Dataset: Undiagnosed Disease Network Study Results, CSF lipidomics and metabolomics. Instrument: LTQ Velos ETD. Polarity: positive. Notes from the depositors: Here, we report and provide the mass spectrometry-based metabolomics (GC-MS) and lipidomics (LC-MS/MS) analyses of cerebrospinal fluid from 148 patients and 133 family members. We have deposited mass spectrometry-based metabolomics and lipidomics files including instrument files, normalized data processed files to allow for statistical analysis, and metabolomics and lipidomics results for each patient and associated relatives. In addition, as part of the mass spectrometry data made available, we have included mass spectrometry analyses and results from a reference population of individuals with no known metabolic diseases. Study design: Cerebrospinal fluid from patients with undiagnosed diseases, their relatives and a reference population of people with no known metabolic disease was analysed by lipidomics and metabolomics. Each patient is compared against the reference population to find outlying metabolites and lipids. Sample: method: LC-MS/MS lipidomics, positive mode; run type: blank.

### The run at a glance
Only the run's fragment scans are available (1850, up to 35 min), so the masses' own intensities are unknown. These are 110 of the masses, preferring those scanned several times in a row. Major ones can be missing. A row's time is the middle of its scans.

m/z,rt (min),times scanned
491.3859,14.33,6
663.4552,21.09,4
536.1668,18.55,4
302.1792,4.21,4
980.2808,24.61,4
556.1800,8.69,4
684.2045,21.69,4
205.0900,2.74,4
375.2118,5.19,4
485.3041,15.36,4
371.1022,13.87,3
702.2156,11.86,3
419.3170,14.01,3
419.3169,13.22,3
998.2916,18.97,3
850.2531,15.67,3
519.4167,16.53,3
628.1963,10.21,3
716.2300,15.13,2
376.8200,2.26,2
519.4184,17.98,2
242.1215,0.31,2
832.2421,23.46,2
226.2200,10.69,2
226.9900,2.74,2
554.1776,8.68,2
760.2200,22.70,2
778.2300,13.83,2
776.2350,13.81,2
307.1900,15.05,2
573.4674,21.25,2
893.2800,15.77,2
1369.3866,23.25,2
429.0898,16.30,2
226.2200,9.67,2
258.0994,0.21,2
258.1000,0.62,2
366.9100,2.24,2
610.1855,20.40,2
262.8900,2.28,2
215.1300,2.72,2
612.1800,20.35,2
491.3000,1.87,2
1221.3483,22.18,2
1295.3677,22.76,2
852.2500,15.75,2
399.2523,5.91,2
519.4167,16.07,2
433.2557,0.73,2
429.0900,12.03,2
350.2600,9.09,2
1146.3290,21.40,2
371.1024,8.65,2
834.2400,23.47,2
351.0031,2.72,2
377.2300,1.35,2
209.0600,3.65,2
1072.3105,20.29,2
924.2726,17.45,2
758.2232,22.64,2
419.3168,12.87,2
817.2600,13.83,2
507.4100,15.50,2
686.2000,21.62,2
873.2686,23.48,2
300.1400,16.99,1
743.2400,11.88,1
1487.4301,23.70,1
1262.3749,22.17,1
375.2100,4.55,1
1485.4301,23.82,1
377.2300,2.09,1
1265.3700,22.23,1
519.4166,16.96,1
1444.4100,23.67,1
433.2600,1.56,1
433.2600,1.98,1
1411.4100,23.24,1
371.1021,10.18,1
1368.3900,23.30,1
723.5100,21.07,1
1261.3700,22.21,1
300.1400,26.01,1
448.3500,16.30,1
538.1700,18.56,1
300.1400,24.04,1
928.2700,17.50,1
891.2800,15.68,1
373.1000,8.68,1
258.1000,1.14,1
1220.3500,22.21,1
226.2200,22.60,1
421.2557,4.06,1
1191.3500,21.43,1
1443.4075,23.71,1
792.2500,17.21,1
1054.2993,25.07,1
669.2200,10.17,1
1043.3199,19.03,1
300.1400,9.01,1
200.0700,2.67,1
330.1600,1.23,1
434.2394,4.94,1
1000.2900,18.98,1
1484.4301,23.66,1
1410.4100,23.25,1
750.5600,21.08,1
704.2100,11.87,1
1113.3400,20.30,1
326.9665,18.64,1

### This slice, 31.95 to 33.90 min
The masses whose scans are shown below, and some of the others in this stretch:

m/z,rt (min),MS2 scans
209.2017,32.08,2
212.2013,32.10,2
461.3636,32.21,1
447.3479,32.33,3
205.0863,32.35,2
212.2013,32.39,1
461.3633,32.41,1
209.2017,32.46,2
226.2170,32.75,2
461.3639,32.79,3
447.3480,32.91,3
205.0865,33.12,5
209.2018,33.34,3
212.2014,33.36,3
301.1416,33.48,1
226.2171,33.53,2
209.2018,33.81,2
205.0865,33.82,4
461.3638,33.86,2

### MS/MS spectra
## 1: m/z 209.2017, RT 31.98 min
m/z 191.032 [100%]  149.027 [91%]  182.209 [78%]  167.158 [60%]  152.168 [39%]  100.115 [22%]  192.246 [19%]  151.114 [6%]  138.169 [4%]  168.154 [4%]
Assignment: Best ion formula, uncertain: C13H25N2+. A better scan would help confirm this. Much of the strong signal is not assigned to this ion.

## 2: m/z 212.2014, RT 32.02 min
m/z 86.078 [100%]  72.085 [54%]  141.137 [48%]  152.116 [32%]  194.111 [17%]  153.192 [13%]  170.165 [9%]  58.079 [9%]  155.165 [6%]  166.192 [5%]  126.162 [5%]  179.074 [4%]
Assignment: Best ion formula, uncertain: C13H26NO+. A better scan would help confirm this. Much of the strong signal is not assigned to this ion.

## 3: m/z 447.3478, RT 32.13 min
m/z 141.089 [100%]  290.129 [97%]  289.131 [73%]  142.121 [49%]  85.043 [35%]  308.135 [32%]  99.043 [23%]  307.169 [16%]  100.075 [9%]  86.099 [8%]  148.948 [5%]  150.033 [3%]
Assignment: Best ion formula, uncertain: C28H47O4+. A better scan would help confirm this. Much of the strong signal is not assigned to this ion.

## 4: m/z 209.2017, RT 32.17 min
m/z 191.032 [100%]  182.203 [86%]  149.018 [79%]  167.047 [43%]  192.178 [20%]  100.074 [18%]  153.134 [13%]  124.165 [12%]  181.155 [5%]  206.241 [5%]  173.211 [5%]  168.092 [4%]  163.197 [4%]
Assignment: Best ion formula, uncertain: C13H25N2+. A better scan would help confirm this. Much of the strong signal is not assigned to this ion.

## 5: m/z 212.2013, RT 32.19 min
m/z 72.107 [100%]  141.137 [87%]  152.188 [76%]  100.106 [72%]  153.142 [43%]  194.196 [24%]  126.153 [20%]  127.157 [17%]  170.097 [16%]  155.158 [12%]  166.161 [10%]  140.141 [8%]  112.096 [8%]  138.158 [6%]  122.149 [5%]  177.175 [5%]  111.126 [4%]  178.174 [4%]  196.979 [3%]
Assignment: Best ion formula, uncertain: C13H26NO+. A better scan would help confirm this. Much of the strong signal is not assigned to this ion.

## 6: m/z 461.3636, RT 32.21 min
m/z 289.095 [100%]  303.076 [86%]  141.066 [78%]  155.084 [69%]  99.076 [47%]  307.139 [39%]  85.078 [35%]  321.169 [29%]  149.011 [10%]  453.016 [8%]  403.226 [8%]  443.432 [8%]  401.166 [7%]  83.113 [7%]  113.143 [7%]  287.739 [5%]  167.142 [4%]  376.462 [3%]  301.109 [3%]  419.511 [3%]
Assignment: Best ion formula, uncertain: C29H49O4+. This ion alone may not settle the call. Much of the strong signal is not assigned to this ion.

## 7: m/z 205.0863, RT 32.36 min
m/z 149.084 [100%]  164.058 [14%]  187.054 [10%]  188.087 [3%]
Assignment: Best ion formula, uncertain: C12H13O3+. A better scan would help confirm this. Much of the strong signal is not assigned to this ion.

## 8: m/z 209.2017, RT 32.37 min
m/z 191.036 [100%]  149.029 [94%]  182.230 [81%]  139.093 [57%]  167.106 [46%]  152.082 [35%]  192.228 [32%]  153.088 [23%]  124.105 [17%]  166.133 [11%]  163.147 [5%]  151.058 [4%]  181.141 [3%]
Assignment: Best ion formula, uncertain: C13H25N2+. A better scan would help confirm this. Much of the strong signal is not assigned to this ion.

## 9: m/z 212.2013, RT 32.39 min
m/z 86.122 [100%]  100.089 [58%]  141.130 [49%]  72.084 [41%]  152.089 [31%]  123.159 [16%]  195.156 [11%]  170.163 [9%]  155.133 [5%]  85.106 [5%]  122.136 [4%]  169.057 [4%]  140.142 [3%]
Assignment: Best ion formula, uncertain: C13H26NO+. Much of the strong signal is not assigned to this ion.

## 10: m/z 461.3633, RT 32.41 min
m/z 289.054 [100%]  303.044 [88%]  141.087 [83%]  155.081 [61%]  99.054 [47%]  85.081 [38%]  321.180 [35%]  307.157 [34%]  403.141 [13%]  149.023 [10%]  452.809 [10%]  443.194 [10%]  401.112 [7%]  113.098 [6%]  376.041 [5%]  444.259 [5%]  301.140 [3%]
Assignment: Best ion formula, uncertain: C29H49O4+. A better scan would help confirm this. Much of the strong signal is not assigned to this ion.

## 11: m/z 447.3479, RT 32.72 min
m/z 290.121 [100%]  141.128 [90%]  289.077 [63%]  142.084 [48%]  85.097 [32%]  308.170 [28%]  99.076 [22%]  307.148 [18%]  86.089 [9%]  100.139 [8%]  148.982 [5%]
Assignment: Best ion formula, uncertain: C28H47O4+. Much of the strong signal is not assigned to this ion.

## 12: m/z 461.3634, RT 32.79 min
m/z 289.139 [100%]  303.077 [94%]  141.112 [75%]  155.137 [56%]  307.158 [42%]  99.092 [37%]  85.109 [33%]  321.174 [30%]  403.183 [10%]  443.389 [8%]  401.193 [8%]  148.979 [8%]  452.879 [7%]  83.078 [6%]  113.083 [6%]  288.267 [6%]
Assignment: Best ion formula, uncertain: C29H49O4+. A better scan would help confirm this. Much of the strong signal is not assigned to this ion.

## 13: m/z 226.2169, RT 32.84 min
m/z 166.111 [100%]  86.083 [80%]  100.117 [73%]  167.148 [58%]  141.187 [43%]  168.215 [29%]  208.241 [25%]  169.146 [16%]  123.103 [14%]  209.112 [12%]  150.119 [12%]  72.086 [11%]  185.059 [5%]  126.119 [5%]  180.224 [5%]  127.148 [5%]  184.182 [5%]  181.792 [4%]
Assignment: Best ion formula, uncertain: C14H28NO+. A better scan would help confirm this. Much of the strong signal is not assigned to this ion.

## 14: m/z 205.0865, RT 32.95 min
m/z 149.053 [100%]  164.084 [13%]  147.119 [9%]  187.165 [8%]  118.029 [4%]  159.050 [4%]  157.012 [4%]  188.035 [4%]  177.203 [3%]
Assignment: Best ion formula, uncertain: C12H13O3+. A better scan would help confirm this. Much of the strong signal is not assigned to this ion.

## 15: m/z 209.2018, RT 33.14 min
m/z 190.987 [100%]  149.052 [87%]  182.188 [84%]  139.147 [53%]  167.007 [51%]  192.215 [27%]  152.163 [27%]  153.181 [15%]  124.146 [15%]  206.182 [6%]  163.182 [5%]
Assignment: Best ion formula, uncertain: C13H25N2+. A better scan would help confirm this. Much of the strong signal is not assigned to this ion.

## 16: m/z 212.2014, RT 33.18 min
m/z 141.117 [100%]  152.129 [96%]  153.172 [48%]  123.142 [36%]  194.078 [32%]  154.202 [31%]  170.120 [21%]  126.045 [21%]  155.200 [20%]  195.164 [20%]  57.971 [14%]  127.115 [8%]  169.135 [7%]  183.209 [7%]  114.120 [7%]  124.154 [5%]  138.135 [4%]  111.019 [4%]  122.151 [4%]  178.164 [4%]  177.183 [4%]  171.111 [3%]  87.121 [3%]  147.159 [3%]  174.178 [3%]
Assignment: Best ion formula, uncertain: C13H26NO+. Much of the strong signal is not assigned to this ion.

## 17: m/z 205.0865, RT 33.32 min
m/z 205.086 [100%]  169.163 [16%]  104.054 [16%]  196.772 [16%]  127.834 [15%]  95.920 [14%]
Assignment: Best ion formula, uncertain: C12H13O3+. A better scan would help confirm this.

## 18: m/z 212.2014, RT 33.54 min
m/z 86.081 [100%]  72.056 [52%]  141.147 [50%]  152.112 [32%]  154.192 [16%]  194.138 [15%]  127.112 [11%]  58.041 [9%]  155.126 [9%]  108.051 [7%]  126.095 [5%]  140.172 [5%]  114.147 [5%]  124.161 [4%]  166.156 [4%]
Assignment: Best ion formula, uncertain: C13H26NO+. A better scan would help confirm this. Much of the strong signal is not assigned to this ion.

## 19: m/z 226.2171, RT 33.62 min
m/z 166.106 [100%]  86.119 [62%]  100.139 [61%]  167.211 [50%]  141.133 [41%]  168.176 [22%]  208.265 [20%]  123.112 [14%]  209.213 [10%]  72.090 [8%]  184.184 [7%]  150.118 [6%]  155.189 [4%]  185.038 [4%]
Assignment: Best ion formula, uncertain: C14H28NO+. A better scan would help confirm this. Much of the strong signal is not assigned to this ion.

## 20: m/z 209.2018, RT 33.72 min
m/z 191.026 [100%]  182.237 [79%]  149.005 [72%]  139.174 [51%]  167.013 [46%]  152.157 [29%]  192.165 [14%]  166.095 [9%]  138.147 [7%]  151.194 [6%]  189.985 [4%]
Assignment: Reads as siloxane background ion. A better scan would help confirm this.

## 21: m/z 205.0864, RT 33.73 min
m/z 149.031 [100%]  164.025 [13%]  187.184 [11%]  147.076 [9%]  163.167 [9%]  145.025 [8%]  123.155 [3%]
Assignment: Best ion formula, uncertain: C12H13O3+. A better scan would help confirm this. Much of the strong signal is not assigned to this ion.

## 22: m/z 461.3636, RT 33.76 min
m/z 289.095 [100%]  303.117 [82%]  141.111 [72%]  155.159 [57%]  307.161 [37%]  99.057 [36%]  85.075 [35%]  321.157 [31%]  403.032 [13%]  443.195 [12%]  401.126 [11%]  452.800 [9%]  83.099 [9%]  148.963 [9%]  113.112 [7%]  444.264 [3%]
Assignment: Low-mass fragments fit 99.057 C4H7N2O+, 85.075 C4H9N2+.

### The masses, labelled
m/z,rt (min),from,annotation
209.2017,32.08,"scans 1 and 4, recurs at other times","tentatively C13H25N2+ (the spectrum may be mixed) (perhaps background, or a peak's tail)"
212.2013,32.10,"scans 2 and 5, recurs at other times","tentatively C13H26NO+ (the spectrum may be mixed) (perhaps background, or a peak's tail)"
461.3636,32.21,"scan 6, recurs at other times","tentatively C29H49O4+ (the spectrum may be mixed) (perhaps background, or a peak's tail)"
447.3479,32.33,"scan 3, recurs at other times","tentatively C28H47O4+ (the spectrum may be mixed) (perhaps background, or a peak's tail)"
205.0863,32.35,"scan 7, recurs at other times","tentatively C12H13O3+ (the spectrum may be mixed) (perhaps background, or a peak's tail)"
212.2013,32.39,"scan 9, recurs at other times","tentatively C13H26NO+ (the spectrum may be mixed) (perhaps background, or a peak's tail)"
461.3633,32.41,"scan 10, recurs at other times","tentatively C29H49O4+ (the spectrum may be mixed) (perhaps background, or a peak's tail)"
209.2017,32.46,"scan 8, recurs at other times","tentatively C13H25N2+ (the spectrum may be mixed) (perhaps background, or a peak's tail)"
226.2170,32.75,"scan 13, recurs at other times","tentatively C14H28NO+ (the spectrum may be mixed) (perhaps background, or a peak's tail)"
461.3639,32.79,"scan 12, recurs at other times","tentatively C29H49O4+ (the spectrum may be mixed) (perhaps background, or a peak's tail)"
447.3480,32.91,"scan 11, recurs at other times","tentatively C28H47O4+ (the spectrum may be mixed) (perhaps background, or a peak's tail)"
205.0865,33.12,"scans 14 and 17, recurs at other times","tentatively C12H13O3+ (the spectrum may be mixed) (perhaps background, or a peak's tail)"
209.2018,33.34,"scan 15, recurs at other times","tentatively C13H25N2+ (the spectrum may be mixed) (perhaps background, or a peak's tail)"
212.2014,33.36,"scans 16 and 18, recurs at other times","tentatively C13H26NO+ (the spectrum may be mixed) (perhaps background, or a peak's tail)"
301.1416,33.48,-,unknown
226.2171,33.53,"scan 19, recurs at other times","tentatively C14H28NO+ (the spectrum may be mixed) (perhaps background, or a peak's tail)"
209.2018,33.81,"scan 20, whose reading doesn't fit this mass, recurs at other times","unknown (perhaps background, or a peak's tail)"
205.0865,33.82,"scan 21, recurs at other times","tentatively C12H13O3+ (the spectrum may be mixed) (perhaps background, or a peak's tail)"
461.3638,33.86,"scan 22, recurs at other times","unknown (perhaps background, or a peak's tail)"